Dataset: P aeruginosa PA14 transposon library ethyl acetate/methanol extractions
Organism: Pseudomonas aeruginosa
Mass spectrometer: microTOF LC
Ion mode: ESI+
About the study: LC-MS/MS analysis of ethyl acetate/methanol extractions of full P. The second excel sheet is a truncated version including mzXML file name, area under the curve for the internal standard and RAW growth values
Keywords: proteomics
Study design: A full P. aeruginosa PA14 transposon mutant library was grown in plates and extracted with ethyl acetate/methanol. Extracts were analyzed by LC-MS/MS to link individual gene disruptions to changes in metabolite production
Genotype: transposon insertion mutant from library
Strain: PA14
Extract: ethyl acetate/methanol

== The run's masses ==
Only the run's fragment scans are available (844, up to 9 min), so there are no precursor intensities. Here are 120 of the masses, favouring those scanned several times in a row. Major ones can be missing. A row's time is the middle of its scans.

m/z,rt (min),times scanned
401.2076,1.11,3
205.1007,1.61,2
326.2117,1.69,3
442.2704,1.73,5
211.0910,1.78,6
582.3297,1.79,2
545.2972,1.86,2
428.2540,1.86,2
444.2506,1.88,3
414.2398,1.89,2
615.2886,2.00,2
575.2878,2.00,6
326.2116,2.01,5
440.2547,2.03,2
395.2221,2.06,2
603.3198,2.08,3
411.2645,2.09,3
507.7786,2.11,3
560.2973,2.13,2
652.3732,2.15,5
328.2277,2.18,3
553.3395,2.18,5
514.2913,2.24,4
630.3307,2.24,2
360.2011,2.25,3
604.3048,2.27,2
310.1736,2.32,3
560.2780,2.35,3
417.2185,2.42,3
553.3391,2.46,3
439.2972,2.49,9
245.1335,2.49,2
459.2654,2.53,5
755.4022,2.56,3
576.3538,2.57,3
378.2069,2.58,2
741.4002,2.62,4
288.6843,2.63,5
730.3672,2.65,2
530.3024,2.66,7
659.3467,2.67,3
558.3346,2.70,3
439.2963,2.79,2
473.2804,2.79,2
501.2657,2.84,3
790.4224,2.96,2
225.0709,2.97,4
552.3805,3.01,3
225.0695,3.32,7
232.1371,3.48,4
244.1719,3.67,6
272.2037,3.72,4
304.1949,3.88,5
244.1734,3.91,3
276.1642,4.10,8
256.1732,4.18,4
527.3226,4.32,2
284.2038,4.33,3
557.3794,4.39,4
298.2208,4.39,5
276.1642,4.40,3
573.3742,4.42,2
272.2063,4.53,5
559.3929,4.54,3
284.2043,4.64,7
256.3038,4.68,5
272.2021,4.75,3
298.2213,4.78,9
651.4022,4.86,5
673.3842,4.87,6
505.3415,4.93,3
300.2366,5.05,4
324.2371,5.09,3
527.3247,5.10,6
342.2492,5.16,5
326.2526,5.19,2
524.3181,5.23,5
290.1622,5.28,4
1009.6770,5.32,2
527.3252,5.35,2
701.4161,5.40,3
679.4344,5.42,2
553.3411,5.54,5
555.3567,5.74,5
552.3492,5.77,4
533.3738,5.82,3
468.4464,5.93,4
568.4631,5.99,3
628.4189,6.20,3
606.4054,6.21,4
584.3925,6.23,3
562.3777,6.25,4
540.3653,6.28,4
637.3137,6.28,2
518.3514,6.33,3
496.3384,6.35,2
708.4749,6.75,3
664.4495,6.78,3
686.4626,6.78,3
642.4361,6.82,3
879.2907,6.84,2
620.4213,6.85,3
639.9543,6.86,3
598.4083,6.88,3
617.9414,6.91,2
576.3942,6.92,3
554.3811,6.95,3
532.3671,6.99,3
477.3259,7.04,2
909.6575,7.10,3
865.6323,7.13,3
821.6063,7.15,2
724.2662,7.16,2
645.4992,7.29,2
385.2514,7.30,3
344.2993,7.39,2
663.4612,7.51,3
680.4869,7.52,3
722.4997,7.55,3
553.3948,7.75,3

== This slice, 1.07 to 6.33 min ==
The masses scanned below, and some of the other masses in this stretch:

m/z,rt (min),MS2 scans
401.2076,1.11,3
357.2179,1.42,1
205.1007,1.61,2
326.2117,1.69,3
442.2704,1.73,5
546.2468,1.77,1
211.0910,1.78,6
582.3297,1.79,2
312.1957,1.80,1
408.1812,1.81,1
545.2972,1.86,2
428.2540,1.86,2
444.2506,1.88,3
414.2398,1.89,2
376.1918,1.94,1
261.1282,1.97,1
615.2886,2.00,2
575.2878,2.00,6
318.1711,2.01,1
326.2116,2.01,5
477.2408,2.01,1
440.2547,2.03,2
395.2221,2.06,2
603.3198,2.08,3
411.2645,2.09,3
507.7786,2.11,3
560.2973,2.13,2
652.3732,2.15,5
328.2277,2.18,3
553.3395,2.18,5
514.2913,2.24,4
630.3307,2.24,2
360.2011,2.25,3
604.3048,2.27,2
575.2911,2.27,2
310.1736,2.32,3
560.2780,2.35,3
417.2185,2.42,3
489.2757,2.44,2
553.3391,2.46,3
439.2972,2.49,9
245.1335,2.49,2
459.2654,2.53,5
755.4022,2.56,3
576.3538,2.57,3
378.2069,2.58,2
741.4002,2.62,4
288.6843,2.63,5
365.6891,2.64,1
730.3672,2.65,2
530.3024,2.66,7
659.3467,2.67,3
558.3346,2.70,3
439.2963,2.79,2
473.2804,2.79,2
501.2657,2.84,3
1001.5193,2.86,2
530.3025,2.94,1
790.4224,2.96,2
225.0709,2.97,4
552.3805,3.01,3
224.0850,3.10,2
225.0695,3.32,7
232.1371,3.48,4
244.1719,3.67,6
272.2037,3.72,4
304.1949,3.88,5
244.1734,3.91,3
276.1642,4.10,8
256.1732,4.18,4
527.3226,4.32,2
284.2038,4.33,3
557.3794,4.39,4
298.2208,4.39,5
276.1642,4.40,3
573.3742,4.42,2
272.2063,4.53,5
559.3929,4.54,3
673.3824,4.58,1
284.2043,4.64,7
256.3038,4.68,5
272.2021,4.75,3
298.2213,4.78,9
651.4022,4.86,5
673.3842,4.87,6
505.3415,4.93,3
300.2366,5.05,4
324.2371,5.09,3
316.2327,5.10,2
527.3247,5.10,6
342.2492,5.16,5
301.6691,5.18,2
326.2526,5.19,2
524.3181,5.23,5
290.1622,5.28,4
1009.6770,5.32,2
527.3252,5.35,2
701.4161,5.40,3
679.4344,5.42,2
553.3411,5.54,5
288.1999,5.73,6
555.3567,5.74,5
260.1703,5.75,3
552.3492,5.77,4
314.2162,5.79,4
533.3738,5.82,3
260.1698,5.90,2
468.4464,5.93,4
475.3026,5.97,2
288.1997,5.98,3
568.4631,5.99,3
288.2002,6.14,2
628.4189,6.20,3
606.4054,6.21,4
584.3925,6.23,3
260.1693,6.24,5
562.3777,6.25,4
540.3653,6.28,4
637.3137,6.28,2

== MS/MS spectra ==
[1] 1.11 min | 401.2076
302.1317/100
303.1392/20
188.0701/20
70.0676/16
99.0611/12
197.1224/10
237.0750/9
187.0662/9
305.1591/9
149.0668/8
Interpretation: Ion C17H29N4O7+, likely [M+H]+ of C17H28N4O7; structure open. Estimated probability 0.87. Class: Polypeptides. This scan alone may not settle the call.
Peaks:
- 188.0701 C11H10NO2+
- 197.1224 C5H17N4O4+
- 237.0750 C12H13O5+
- 302.1317 C12H20N3O6+ (C5H9NO lost)
Candidates for C17H28N4O7 [M+H]+, with the chance of each:
- CC(C)C(N)C(=O)N1CCCC1C(=O)NCC(=O)NC(CCC(=O)O)C(=O)O (in silico) (0.16)
- not listed (0.84)

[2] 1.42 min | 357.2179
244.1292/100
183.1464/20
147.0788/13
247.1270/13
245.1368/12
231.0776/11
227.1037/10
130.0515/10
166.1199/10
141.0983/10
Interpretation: Ion C16H29N4O5+, likely [M+H]+ of C16H28N4O5; structure open. This scan alone may not settle the call. Estimated probability 0.77.
Peaks:
- 130.0515 C5H8NO3+
- 166.1199 C5H16N3O3+
- 227.1037 C10H15N2O4+
- 244.1292 C10H18N3O4+
- 247.1270 C10H19N2O5+
Candidates for C16H28N4O5 [M+H]+, with the chance of each:
- Ile-Pro-Gln, CCC(C)C(N)C(=O)N1CCCC1C(=O)NC(CCC(N)=O)C(=O)O (0.09)
- Leu-Pro-Gln, CC(C)CC(N)C(=O)N1CCCC1C(=O)NC(CCC(N)=O)C(=O)O (0.06)
- not listed (0.85)

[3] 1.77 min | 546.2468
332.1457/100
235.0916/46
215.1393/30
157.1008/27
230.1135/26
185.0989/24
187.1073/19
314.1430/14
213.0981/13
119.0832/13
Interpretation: Ion C22H36N5O11+, likely [M+H]+ of C22H35N5O11; structure open. This scan alone may not settle the call. Estimated probability 0.79.
Peaks:
- 119.0832 C4H11N2O2+
- 157.1008 C12H13+
- 187.1073 C8H15N2O3+
- 215.1393 C10H19N2O3+
- 230.1135 C9H16N3O4+
- 235.0916 C8H15N2O6+
Candidates for C22H35N5O11 [M+H]+, with the chance of each:
- CC(C)C(NC(=O)C(N)CC(=O)O)C(=O)N1CCCC1C(=O)NC(CO)C(=O)NC(CCC(=O)O)C(=O)O (in silico) (0.15)
- not listed (0.85)

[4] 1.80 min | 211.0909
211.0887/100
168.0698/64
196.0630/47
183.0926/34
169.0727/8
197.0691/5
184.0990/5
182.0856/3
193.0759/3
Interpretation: Ion formula probably C10H15N2OS+. This ion alone may not settle the call.

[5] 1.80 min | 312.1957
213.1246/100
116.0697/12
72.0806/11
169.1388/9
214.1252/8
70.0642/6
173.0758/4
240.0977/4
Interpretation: Tentatively Val-pro-pro, CC(C)C(N)C(=O)N1CCCC1C(=O)N1CCCC1C(=O)O or a related isomer (C15H25N3O4, [M+H]+). This scan alone may not settle the call. Estimated probability 0.64.
Peaks:
- 70.0642 C4H8N+
- 72.0806 C4H10N+
- 116.0697 C5H10NO2+
- 213.1246 C10H17N2O3+ (C5H9NO lost)
- 240.0977 C10H14N3O4+ (C5H12 lost)
Candidates for C15H25N3O4 [M+H]+, with the chance of each:
- Val-pro-pro, CC(C)C(N)C(=O)N1CCCC1C(=O)N1CCCC1C(=O)O (0.37)
- not listed (0.63)

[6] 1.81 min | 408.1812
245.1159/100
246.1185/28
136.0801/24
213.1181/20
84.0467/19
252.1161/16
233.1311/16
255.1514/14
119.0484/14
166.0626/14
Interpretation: Tentatively Tyr-Pro-Glu, NC(Cc1ccc(O)cc1)C(=O)N1CCCC1C(=O)NC(CCC(=O)O)C(=O)O or a related isomer (C19H25N3O7, [M+H]+). This scan alone may not settle the call. Estimated probability 0.55.
Peaks:
- 119.0484 C8H7O+
- 252.1161 C8H18N3O6+
- 255.1514 C16H19N2O+

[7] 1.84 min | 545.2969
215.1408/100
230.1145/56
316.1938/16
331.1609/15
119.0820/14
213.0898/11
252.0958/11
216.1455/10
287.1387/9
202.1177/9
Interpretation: Ion C23H41N6O9+, likely [M+H]+ of C23H40N6O9; structure open. Estimated probability 0.93. Class: Carboxylic acids and derivatives. This scan alone may not settle the call.
Peaks:
- 119.0820 C4H11N2O2+
- 202.1177 C8H16N3O3+
- 230.1145 C9H16N3O4+
- 287.1387 C16H19N2O3+
Candidates for C23H40N6O9 [M+H]+, with the chance of each:
- CC(C)C(NC(=O)C1CCCN1C(=O)C(NC(=O)C(CCC(N)=O)NC(=O)C(N)C(C)O)C(C)O)C(=O)O (in silico) (0.19)
- not listed (0.81)

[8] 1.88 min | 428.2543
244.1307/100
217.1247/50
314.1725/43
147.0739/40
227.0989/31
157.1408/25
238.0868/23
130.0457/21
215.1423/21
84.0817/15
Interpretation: Ion C19H34N5O6+, likely [M+H]+ of C19H33N5O6; structure open. Estimated probability 0.89. Class: Polypeptides. This scan alone may not settle the call.
Peaks:
- 84.0817 C5H10N+
- 215.1423 C15H19O+
- 217.1247 C14H17O2+
- 227.0989 C5H15N4O6+
- 244.1307 C10H18N3O4+
- 314.1725 C14H24N3O5+
Candidates for C19H33N5O6 [M+H]+, with the chance of each:
- CCC(C)C(NC(=O)C(C)N)C(=O)N1CCCC1C(=O)NC(CCC(N)=O)C(=O)O (in silico) (0.11)
- CC(C)CC(NC(=O)C(C)N)C(=O)N1CCCC1C(=O)NC(CCC(N)=O)C(=O)O (in silico) (0.07)
- not listed (0.82)

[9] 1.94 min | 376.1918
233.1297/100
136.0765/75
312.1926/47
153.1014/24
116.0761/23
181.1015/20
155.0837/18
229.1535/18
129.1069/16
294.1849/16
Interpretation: Ion formula probably C16H30N3O5S+. The call may need more than this one scan. Estimated probability 0.61.
Peaks:
- 136.0765 C8H10NO+
- 153.1014 C8H13N2O+
- 155.0837 C12H11+
- 229.1535 C11H21N2O3+
- 294.1849 C12H28N3O3S+ (C4H2O2 lost)

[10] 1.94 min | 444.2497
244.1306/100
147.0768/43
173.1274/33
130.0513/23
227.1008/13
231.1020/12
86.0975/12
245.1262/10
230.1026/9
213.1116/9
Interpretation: Ion C19H34N5O7+, likely [M+H]+ of C19H33N5O7; structure open. This scan alone may not settle the call. Estimated probability 0.83.
Peaks:
- 86.0975 C5H12N+
- 130.0513 C5H8NO3+
- 147.0768 C5H11N2O3+
- 173.1274 C8H17N2O2+
- 231.1020 C14H15O3+
- 245.1262 C9H17N4O4+

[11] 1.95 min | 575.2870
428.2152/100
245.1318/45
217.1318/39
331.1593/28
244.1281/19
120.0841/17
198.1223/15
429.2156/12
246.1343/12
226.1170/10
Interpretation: Tentatively NC(=O)CCC(NC(=O)C1CCCN1C(=O)C1CCCN1C(=O)C(N)Cc1ccccc1)C(=O)NC(CO)C(=O)O or a related isomer (C27H38N6O8, [M+H]+). Estimated probability 0.68. Class: Polypeptides. This scan alone may not settle the call.
Peaks:
- 244.1281 C10H18N3O4+
- 245.1318 C19H17+

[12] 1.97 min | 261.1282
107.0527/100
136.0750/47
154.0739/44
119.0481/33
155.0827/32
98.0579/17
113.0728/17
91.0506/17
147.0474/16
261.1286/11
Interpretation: Ion formula probably C19H17O+. May be an in-source fragment. Some main peaks are unassigned, so the spectrum may be mixed.

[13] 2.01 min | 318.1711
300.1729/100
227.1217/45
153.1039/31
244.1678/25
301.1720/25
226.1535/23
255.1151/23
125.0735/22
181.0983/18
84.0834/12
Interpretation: Ion formula probably C18H24NO4+. This scan alone may not settle the call. Some main peaks are unassigned, so the spectrum may be mixed.

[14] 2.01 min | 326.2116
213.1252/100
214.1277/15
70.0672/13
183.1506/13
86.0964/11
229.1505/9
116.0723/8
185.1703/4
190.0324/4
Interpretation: Ion C16H28N3O4+, likely [M+H]+ of C16H27N3O4; structure open. This scan alone may not settle the call. Estimated probability 0.78.
Peaks:
- 86.0964 C5H12N+
- 116.0723 C5H10NO2+
- 183.1506 C10H19N2O+
Candidates for C16H27N3O4 [M+H]+, with the chance of each:
- Leu-Pro-Pro, CC(C)CC(N)C(=O)N1CCCC1C(=O)N1CCCC1C(=O)O (0.26)
- Ile-Pro-Pro, CCC(C)C(N)C(=O)N1CCCC1C(=O)N1CCCC1C(=O)O (0.26)
- Pro-Ile-Pro, CCC(C)C(NC(=O)C1CCCN1)C(=O)N1CCCC1C(=O)O (0.03)
- not listed (0.45)

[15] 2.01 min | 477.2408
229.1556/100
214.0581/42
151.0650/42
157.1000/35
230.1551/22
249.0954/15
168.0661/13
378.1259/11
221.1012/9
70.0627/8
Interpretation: Ion C20H37N4O7S+, likely [M+H]+ of C20H36N4O7S; structure open. Estimated probability 0.81.
Peaks:
- 157.1000 C12H13+
- 168.0661 C8H10NO3+
- 229.1556 C11H21N2O3+

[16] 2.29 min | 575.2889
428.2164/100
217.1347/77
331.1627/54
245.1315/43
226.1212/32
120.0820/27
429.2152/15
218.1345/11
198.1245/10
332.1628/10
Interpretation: Tentatively NC(=O)CCC(NC(=O)C1CCCN1C(=O)C1CCCN1C(=O)C(N)Cc1ccccc1)C(=O)NC(CO)C(=O)O or a related isomer (C27H38N6O8, [M+H]+). This scan alone may not settle the call. Estimated probability 0.58.
Peaks:
- 120.0820 C8H10N+
- 198.1245 C9H16N3O2+
- 217.1347 C13H17N2O+
- 245.1315 C19H17+
- 429.2152 C22H29N4O5+

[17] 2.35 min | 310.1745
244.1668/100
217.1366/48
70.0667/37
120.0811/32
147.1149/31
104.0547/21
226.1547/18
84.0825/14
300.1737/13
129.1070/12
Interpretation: Ion formula probably C19H21FN3+. This scan alone may not settle the call. Estimated probability 0.62.
Peaks:
- 70.0667 C4H8N+
- 84.0825 C5H10N+
- 120.0811 C8H10N+
- 129.1070 C8H14F+
- 147.1149 C11H15+
- 217.1366 C15H18F+ (C4H3N3 lost)
Candidates for C19H20FN3 [M+H]+, with the chance of each:
- Gevotroline, Fc1ccc2[nH]c3c(c2c1)CN(CCCc1cccnc1)CC3 (0.18)
- Fluperlapine, CN1CCN(C2=Nc3cc(F)ccc3Cc3ccccc32)CC1 (0.06)
- not listed (0.76)

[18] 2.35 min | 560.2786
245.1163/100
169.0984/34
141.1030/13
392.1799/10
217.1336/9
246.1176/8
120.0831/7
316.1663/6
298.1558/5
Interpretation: [M+H]+ of C27H37N5O8; probably CC(N)C(=O)N1CCCC1C(=O)NC(Cc1ccccc1)C(=O)N1CCCC1C(=O)NC(CCC(=O)O)C(=O)O or a near isomer. Estimated probability 0.77. Class: Polypeptides.
Peaks:
- 141.1030 C7H13N2O+
- 169.0984 C8H13N2O2+
- 217.1336 C13H17N2O+
- 245.1163 C15H17O3+

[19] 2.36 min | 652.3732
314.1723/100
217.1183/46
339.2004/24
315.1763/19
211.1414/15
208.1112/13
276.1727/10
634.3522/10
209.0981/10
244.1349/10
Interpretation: Ion C30H50N7O9+, likely [M+H]+ of C30H49N7O9; structure open. Estimated probability 0.83. Class: Polypeptides.
Peaks:
- 208.1112 C15H14N+
- 211.1414 C6H19N4O4+
- 634.3522 C30H48N7O8+ (H2O lost)
Candidates for C30H49N7O9 [M+H]+, with the chance of each:
- CC(C)CC(NC(=O)C1CCCN1C(=O)C(N)CCC(N)=O)C(=O)N1CCCC1C(=O)N1CCCC1C(=O)NC(C(=O)O)C(C)O (in silico) (0.13)
- not listed (0.87)

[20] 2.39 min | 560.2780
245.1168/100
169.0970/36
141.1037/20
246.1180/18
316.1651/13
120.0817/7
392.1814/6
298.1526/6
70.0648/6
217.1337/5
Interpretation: [M+H]+ of C27H37N5O8; probably CC(N)C(=O)N1CCCC1C(=O)NC(Cc1ccccc1)C(=O)N1CCCC1C(=O)NC(CCC(=O)O)C(=O)O or a near isomer. Estimated probability 0.77. Class: Polypeptides.
Peaks:
- 70.0648 C4H8N+
- 120.0817 C8H10N+
- 141.1037 C7H13N2O+
- 169.0970 C8H13N2O2+
- 217.1337 C13H17N2O+
- 245.1168 C15H17O3+

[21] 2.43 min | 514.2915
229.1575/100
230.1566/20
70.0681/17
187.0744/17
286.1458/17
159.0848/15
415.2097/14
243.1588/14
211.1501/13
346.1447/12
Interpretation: Ion C23H40N5O8+, likely [M+H]+ of C23H39N5O8; structure open. This scan alone may not settle the call. Estimated probability 0.87.
Peaks:
- 187.0744 C12H11O2+
- 211.1501 C16H19+
- 229.1575 C16H21O+
- 230.1566 C15H20NO+
- 415.2097 C19H31N2O8+ (C4H9N3 lost)

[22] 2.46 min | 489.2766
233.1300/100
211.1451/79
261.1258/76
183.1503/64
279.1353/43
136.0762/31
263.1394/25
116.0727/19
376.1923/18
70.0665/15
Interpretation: Ion formula probably C25H37N4O6+. This scan alone may not settle the call. Estimated probability 0.69.
Peaks:
- 70.0665 C4H8N+
- 136.0762 C8H10NO+
- 183.1503 C10H19N2O+
- 211.1451 C11H19N2O2+
- 263.1394 C14H19N2O3+
- 376.1923 C24H26NO3+
Candidates for C25H36N4O6 [M+H]+, with the chance of each:
- CC(C)CC(N)C(=O)N1CCCC1C(=O)NC(Cc1ccc(O)cc1)C(=O)N1CCCC1C(=O)O (0.21)
- CCC(C)C(N)C(=O)N1CCCC1C(=O)NC(Cc1ccc(O)cc1)C(=O)N1CCCC1C(=O)O (in silico) (0.03)
- not listed (0.76)

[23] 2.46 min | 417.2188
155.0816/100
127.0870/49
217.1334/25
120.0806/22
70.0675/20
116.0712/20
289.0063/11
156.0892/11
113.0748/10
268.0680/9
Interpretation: Ion formula probably C21H29N4O5+. This scan alone may not settle the call. Estimated probability 0.74.
Peaks:
- 116.0712 C5H10NO2+
- 120.0806 C8H10N+
- 127.0870 C6H11N2O+
- 155.0816 C7H11N2O2+
- 217.1334 C13H17N2O+
Candidates for C21H28N4O5 [M+H]+, with the chance of each:
- NC(Cc1ccccc1)C(=O)N1CCCC1C(=O)NCC(=O)N1CCCC1C(=O)O (0.20)
- NCC(=O)N1CCCC1C(=O)NC(Cc1ccccc1)C(=O)N1CCCC1C(=O)O (in silico) (0.04)
- not listed (0.76)

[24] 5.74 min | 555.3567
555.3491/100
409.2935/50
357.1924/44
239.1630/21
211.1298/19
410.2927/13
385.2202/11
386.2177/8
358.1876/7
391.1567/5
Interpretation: Tentatively CCCCCCCCCC(CC(=O)O)OC(=O)CC(CCCCCCC)OC1OC(C)C(O)C(O)C1O or a related isomer (C28H52O9, [M+Na]+). Estimated probability 0.52. Class: Fatty Acyls.
Peaks:
- 211.1298 C10H20NaO3+
- 555.3491 precursor
Candidates for C28H52O9 [M+Na]+, with the chance of each:
- CCCCCCCCCC(CC(=O)O)OC(=O)CC(CCCCCCC)OC1OC(C)C(O)C(O)C1O (0.40)
- CCCCCCCCCC(CC(=O)OC(CCCCCCC)CC(=O)O)OC1OC(C)C(O)C(O)C1O (0.15)
- not listed (0.45)

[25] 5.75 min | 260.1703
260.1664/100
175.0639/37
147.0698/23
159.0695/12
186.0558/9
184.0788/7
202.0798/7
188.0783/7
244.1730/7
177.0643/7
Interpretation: Reads as calcium adduct ion (CaC15H26N+). This scan alone may not settle the call. Estimated probability 0.68.

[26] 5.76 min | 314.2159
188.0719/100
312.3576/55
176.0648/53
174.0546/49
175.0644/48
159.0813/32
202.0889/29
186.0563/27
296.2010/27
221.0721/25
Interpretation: Ion formula probably C20H28NO2+. This scan alone may not settle the call.

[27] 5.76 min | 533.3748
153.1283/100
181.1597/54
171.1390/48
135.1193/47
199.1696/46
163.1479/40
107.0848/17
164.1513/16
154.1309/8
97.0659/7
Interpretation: Comes out with scan 24, and the two masses fit one molecule, C28H52O9, as [M+Na]+ there and [M+H]+ here. Without that clue: Tentatively CCCCCCCCCC(CC(=O)OC(CCCCCCC)CC(=O)O)OC1OC(C)C(O)C(O)C1O or a related isomer (C28H52O9, [M+H]+). Estimated probability 0.52. Class: Fatty Acyls.
Peaks:
- 97.0659 C6H9O+
- 107.0848 C8H11+
- 153.1283 C10H17O+
- 163.1479 C12H19+
- 171.1390 C10H19O2+
- 181.1597 C12H21O+
- 199.1696 C12H23O2+
Candidates for C28H52O9 [M+H]+, with the chance of each:
- CCCCCCCCCC(CC(=O)OC(CCCCCCC)CC(=O)O)OC1OC(C)C(O)C(O)C1O (0.26)
- CCCCCCCCCC(CC(=O)O)OC(=O)CC(CCCCCCC)OC1OC(C)C(O)C(O)C1O (0.18)
- not listed (0.56)

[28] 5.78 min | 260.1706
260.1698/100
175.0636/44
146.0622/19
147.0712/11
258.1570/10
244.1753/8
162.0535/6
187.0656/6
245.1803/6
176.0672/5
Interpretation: Reads as calcium adduct ion (CaC15H26N+). This scan alone may not settle the call. Estimated probability 0.69.

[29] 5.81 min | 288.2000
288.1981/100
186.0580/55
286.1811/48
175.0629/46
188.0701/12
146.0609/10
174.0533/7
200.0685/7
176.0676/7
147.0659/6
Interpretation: Reads as calcium adduct ion (CaC17H30N+). Estimated probability 0.56.

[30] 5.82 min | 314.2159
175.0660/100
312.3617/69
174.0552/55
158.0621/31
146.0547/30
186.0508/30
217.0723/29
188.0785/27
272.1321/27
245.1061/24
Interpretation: Ion formula probably C20H28NO2+. This scan alone may not settle the call. Some main peaks are unassigned, so the spectrum may be mixed.

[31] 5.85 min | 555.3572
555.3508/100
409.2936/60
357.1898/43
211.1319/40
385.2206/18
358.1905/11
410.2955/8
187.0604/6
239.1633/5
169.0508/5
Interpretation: Tentatively CCCCCCCCCC(CC(=O)O)OC(=O)CC(CCCCCCC)OC1OC(C)C(O)C(O)C1O or a related isomer (C28H52O9, [M+Na]+). Estimated probability 0.51. Class: Fatty Acyls.
Peaks:
- 169.0508 C8H9O4+
- 187.0604 C8H11O5+
- 555.3508 precursor
Candidates for C28H52O9 [M+Na]+, with the chance of each:
- CCCCCCCCCC(CC(=O)O)OC(=O)CC(CCCCCCC)OC1OC(C)C(O)C(O)C1O (0.41)
- CCCCCCCCCC(CC(=O)OC(CCCCCCC)CC(=O)O)OC1OC(C)C(O)C(O)C1O (0.14)
- not listed (0.45)

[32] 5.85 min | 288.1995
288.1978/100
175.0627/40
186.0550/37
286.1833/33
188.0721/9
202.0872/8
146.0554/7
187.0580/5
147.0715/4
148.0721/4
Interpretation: Reads as calcium adduct ion (CaC17H30N+). Estimated probability 0.56.

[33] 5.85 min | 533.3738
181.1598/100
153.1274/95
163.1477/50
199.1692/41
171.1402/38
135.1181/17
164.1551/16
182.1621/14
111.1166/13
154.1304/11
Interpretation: Appears at about the same time as scan 24, and the two masses fit one molecule, C28H52O9, as [M+Na]+ there and [M+H]+ here. From this scan alone: Tentatively CCCCCCCCCC(CC(=O)OC(CCCCCCC)CC(=O)O)OC1OC(C)C(O)C(O)C1O or a related isomer (C28H52O9, [M+H]+). Estimated probability 0.52. Class: Fatty Acyls.
Peaks:
- 111.1166 C8H15+
- 135.1181 C10H15+
- 153.1274 C10H17O+
- 163.1477 C12H19+
- 181.1598 C12H21O+
- 199.1692 C12H23O2+
Candidates for C28H52O9 [M+H]+, with the chance of each:
- CCCCCCCCCC(CC(=O)OC(CCCCCCC)CC(=O)O)OC1OC(C)C(O)C(O)C1O (0.26)
- CCCCCCCCCC(CC(=O)O)OC(=O)CC(CCCCCCC)OC1OC(C)C(O)C(O)C1O (0.18)
- not listed (0.56)

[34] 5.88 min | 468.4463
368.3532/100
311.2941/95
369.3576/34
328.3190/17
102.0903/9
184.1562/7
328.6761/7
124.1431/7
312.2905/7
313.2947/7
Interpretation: Tentatively CCCCCCCCCCCCCCCCCC(=O)OCCN1C(C)(C)CC(O)CC1(C)C or a related isomer (C29H57NO3, [M+H]+). This scan alone may not settle the call. Estimated probability 0.56.
Peaks:
- 102.0903 C5H12NO+
- 311.2941 C20H39O2+
- 312.2905 C19H38NO2+
- 328.3190 C20H42NO2+
- 368.3532 C23H46NO2+

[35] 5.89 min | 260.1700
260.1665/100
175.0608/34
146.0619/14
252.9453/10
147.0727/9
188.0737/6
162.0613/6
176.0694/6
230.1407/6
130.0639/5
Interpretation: Reads as calcium adduct ion (CaC15H26N+). This scan alone may not settle the call. Estimated probability 0.67.

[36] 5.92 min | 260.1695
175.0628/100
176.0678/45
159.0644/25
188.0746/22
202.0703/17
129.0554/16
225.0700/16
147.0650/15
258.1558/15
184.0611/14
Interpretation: Reads as calcium adduct ion (CaC15H26N+). This scan alone may not settle the call. Estimated probability 0.59.

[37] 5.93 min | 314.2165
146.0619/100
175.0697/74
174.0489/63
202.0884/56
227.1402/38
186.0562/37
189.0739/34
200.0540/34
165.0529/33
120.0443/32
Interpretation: Reads as metal adduct ion. This scan alone may not settle the call. Estimated probability 0.63.

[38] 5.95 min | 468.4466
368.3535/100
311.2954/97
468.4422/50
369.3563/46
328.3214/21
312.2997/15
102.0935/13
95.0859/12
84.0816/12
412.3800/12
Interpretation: Tentatively CCCCCCCCCCCCCCCCCC(=O)OCCN1C(C)(C)CC(O)CC1(C)C or a related isomer (C29H57NO3, [M+H]+). This scan alone may not settle the call. Estimated probability 0.54.
Peaks:
- 84.0816 C5H10N+
- 95.0859 C7H11+
- 311.2954 C20H39O2+
- 328.3214 C20H42NO2+
- 368.3535 C23H46NO2+
- 412.3800 C25H50NO3+ (C4H8 lost)
- 468.4422 precursor

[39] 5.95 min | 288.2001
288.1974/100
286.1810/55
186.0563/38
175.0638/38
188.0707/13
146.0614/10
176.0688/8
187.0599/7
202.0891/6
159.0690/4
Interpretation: Reads as calcium adduct ion (CaC17H30N+). Estimated probability 0.56.

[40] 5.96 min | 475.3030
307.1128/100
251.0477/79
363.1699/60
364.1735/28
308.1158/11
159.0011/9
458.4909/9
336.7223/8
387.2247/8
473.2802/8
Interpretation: Ion C28H44O4P+, likely [M+H]+ of C28H43O4P; structure open. Estimated probability 0.84. Class: Organic phosphoric acids and derivatives.
Peaks:
- 307.1128 C16H20O4P+
- 363.1699 C20H28O4P+

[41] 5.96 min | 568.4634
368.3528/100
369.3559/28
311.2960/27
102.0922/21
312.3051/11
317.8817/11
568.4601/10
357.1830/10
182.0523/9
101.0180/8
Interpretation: Ion formula probably C33H62NO6+. This scan alone may not settle the call. Estimated probability 0.66.
Peaks:
- 102.0922 C5H12NO+
- 311.2960 C20H39O2+
- 368.3528 C23H46NO2+
- 568.4601 precursor
Candidates for C33H61NO6 [M+H]+, with the chance of each:
- CCCCCCCCCCCCCCCCCC(=O)OCCN1C(C)(C)CC(OC(=O)CCC(=O)O)CC1(C)C (in silico) (0.14)
- not listed (0.86)

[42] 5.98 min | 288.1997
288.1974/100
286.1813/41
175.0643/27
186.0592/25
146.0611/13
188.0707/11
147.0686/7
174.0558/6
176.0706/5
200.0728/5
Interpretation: Reads as calcium adduct ion (CaC17H30N+). Estimated probability 0.56.

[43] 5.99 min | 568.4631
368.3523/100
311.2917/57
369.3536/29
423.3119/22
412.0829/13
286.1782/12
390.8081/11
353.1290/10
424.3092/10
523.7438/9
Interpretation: Ion formula probably C33H62NO6+. This scan alone may not settle the call. Estimated probability 0.72.
Peaks:
- 286.1782 C18H24NO2+
- 311.2917 C20H39O2+
- 368.3523 C23H46NO2+
- 423.3119 C25H43O5+
- 424.3092 C24H42NO5+
Candidates for C33H61NO6 [M+H]+, with the chance of each:
- CCCCCCCCCCCCCCCCCC(=O)OCCN1C(C)(C)CC(OC(=O)CCC(=O)O)CC1(C)C (in silico) (0.13)
- not listed (0.87)

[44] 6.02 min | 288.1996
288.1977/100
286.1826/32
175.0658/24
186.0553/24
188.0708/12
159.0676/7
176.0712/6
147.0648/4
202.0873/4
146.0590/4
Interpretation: Reads as calcium adduct ion (CaC17H30N+). Estimated probability 0.56.

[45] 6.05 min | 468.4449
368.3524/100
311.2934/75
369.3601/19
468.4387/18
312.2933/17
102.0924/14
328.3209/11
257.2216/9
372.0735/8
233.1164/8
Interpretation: Tentatively CCCCCCCCCCCCCCCCCC(=O)OCCN1C(C)(C)CC(O)CC1(C)C or a related isomer (C29H57NO3, [M+H]+). Estimated probability 0.59. Class: Fatty Acyls.
Peaks:
- 102.0924 C5H12NO+
- 311.2934 C20H39O2+
- 312.2933 C19H38NO2+
- 328.3209 C20H42NO2+
- 368.3524 C23H46NO2+
- 468.4387 precursor

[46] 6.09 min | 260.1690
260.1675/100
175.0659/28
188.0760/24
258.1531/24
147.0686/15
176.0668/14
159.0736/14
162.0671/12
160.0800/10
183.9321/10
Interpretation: Reads as calcium adduct ion (CaC15H26N+). This scan alone may not settle the call. Estimated probability 0.65.

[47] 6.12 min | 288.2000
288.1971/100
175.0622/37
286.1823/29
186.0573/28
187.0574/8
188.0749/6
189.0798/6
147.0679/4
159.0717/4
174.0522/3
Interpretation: Reads as calcium adduct ion (CaC17H30N+). Estimated probability 0.56.

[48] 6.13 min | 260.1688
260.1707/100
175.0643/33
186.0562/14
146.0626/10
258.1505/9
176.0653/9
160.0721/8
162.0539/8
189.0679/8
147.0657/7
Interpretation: Reads as calcium adduct ion (CaC15H26N+). This scan alone may not settle the call. Estimated probability 0.68.

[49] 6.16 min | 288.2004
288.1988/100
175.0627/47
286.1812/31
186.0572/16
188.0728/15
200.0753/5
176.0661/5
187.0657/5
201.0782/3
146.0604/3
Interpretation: Reads as calcium adduct ion (CaC17H30N+). Estimated probability 0.56.

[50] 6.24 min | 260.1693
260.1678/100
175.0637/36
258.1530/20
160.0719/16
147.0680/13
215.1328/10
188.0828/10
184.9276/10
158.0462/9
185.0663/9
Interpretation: Reads as calcium adduct ion (CaC15H26N+). This scan alone may not settle the call. Estimated probability 0.75.

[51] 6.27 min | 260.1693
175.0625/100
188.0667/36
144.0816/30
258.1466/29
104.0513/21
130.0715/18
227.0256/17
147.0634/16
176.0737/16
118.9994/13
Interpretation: Reads as calcium adduct ion (CaC15H26N+). This scan alone may not settle the call. Estimated probability 0.64.

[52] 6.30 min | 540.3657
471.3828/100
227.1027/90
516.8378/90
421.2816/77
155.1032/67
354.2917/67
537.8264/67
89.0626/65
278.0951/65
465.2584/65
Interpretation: Ion formula probably C33H50NO5+. The call may need more than this one scan.

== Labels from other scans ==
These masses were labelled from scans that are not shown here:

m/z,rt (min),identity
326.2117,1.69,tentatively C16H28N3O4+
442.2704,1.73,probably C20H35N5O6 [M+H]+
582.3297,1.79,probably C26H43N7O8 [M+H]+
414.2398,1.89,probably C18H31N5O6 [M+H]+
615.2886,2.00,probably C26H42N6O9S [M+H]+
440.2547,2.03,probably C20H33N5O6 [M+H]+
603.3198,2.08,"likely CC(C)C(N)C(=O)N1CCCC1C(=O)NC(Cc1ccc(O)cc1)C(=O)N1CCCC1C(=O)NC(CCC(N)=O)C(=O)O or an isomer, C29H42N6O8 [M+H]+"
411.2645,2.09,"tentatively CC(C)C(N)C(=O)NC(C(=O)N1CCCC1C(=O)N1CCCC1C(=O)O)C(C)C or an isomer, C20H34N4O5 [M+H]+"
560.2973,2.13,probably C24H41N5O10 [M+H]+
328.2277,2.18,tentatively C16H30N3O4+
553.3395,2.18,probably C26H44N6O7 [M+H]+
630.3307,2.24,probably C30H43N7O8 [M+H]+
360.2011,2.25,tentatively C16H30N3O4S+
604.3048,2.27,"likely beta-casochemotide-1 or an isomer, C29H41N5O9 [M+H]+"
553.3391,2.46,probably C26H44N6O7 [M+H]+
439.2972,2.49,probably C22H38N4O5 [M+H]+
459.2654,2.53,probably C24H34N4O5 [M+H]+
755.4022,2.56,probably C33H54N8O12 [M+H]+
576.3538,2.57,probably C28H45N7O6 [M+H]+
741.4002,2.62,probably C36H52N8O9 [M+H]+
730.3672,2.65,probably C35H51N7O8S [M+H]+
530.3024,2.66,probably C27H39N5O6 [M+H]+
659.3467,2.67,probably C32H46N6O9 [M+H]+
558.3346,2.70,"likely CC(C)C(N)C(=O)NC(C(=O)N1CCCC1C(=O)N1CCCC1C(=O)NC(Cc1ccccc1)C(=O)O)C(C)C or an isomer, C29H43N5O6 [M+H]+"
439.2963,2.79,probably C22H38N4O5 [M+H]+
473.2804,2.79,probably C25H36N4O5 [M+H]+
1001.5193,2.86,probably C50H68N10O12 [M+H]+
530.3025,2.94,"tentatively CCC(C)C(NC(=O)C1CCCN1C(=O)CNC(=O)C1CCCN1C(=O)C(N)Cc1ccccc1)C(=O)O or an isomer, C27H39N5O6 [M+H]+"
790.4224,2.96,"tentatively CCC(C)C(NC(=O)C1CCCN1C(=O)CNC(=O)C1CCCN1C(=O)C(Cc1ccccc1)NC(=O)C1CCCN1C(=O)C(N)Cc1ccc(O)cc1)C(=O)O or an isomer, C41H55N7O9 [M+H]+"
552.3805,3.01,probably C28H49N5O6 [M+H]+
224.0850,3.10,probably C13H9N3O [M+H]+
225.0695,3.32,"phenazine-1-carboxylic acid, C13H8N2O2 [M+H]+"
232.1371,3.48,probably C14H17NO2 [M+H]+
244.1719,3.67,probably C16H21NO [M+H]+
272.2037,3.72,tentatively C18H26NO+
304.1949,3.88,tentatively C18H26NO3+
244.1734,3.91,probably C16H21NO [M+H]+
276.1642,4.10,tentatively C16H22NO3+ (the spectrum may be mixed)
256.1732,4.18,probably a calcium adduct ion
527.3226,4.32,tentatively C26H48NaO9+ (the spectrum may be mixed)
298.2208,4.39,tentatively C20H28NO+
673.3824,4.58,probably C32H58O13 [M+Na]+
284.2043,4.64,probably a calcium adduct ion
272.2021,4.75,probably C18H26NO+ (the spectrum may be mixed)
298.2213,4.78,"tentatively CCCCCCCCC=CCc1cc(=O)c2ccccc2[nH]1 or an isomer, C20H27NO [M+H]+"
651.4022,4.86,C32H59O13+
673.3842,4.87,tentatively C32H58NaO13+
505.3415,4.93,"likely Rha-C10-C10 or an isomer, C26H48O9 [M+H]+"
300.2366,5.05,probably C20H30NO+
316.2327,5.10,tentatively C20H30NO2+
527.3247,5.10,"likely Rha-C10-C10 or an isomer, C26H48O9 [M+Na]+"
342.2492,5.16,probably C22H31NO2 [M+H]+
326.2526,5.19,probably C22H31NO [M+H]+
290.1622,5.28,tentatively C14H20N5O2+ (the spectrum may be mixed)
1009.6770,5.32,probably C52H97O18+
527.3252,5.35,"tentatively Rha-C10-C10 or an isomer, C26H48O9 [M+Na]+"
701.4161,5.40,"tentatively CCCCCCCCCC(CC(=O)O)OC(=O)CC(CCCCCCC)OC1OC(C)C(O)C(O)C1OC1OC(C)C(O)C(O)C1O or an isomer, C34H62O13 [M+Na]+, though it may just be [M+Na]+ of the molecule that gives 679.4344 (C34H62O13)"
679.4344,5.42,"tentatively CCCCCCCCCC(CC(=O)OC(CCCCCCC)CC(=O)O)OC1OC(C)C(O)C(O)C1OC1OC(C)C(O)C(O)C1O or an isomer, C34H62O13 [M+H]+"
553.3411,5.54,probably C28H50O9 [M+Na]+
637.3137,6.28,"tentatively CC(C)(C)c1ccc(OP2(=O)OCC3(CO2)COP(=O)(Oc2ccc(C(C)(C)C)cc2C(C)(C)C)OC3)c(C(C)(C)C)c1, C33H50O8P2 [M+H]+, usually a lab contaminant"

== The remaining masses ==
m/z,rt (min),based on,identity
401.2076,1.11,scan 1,probably C17H28N4O7 [M+H]+
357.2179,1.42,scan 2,probably C16H28N4O5 [M+H]+
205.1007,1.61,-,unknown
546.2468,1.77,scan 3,probably C22H35N5O11 [M+H]+
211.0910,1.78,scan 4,tentatively C10H15N2OS+
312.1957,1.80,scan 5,"tentatively Val-pro-pro or an isomer, C15H25N3O4 [M+H]+"
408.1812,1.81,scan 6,"tentatively Tyr-Pro-Glu or an isomer, C19H25N3O7 [M+H]+"
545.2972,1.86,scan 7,probably C23H40N6O9 [M+H]+
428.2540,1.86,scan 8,probably C19H33N5O6 [M+H]+
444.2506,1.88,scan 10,probably C19H33N5O7 [M+H]+
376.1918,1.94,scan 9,tentatively C16H30N3O5S+
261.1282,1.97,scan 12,tentatively C19H17O+ (the spectrum may be mixed)
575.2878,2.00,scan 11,"tentatively NC(=O)CCC(NC(=O)C1CCCN1C(=O)C1CCCN1C(=O)C(N)Cc1ccccc1)C(=O)NC(CO)C(=O)O or an isomer, C27H38N6O8 [M+H]+"
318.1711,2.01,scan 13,tentatively C18H24NO4+ (the spectrum may be mixed)
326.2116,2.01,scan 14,probably C16H27N3O4 [M+H]+
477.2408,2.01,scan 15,probably C20H36N4O7S [M+H]+
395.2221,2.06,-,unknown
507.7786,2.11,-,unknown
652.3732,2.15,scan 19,probably C30H49N7O9 [M+H]+
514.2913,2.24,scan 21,probably C23H39N5O8 [M+H]+
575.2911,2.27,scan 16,"tentatively NC(=O)CCC(NC(=O)C1CCCN1C(=O)C1CCCN1C(=O)C(N)Cc1ccccc1)C(=O)NC(CO)C(=O)O or an isomer, C27H38N6O8 [M+H]+"
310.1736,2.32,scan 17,tentatively C19H21FN3+
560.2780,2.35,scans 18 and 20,"likely CC(N)C(=O)N1CCCC1C(=O)NC(Cc1ccccc1)C(=O)N1CCCC1C(=O)NC(CCC(=O)O)C(=O)O or an isomer, C27H37N5O8 [M+H]+"
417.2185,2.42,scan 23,tentatively C21H29N4O5+
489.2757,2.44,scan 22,tentatively C25H37N4O6+
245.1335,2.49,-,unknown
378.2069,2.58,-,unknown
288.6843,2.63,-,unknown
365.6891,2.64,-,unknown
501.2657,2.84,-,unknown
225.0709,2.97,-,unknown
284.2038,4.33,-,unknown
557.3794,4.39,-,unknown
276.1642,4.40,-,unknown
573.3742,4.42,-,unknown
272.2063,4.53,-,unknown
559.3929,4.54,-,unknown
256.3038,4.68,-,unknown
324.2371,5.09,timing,probably [M+H-H2O]+ of the molecule that gives 342.2492 (C22H31NO2)
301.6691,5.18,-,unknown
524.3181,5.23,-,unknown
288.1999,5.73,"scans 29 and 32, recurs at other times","probably a calcium adduct ion (perhaps background, or a peak's tail)"
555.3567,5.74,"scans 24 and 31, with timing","tentatively CCCCCCCCCC(CC(=O)O)OC(=O)CC(CCCCCCC)OC1OC(C)C(O)C(O)C1O or an isomer, C28H52O9 [M+Na]+, though it may just be [M+Na]+ of the molecule that gives 533.3738 (C28H52O9)"
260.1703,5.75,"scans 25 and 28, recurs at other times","probably a calcium adduct ion (perhaps background, or a peak's tail)"
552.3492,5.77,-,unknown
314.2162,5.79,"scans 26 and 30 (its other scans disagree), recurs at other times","tentatively C20H28NO2+ (perhaps background, or a peak's tail)"
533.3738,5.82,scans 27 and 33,"tentatively CCCCCCCCCC(CC(=O)OC(CCCCCCC)CC(=O)O)OC1OC(C)C(O)C(O)C1O or an isomer, C28H52O9 [M+H]+"
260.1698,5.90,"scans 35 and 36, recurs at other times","probably a calcium adduct ion (perhaps background, or a peak's tail)"
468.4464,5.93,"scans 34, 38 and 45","tentatively CCCCCCCCCCCCCCCCCC(=O)OCCN1C(C)(C)CC(O)CC1(C)C or an isomer, C29H57NO3 [M+H]+, usually a lab contaminant"
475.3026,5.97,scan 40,probably C28H43O4P [M+H]+
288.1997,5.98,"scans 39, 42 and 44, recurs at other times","probably a calcium adduct ion (perhaps background, or a peak's tail)"
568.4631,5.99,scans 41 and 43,tentatively C33H62NO6+
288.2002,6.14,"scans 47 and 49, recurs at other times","probably a calcium adduct ion (perhaps background, or a peak's tail)"
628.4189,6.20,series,"probably an ethoxylated polymer, in a series 44.026 Da apart in neutral mass"
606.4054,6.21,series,"probably an ethoxylated polymer, in a series 44.026 Da apart in neutral mass"
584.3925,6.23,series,"probably an ethoxylated polymer, in a series 44.026 Da apart in neutral mass"
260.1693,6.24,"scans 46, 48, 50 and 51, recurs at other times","probably a calcium adduct ion (perhaps background, or a peak's tail)"
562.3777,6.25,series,"probably an ethoxylated polymer, in a series 44.026 Da apart in neutral mass"
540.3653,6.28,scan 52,"tentatively C33H50NO5+, in a PEG-type series, so probably a contaminant"

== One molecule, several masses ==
- At 5.16 min, 2 masses probably come from one molecule, C22H31NO2: 342.2492 [M+H]+ and 324.2371 [M+H-H2O]+.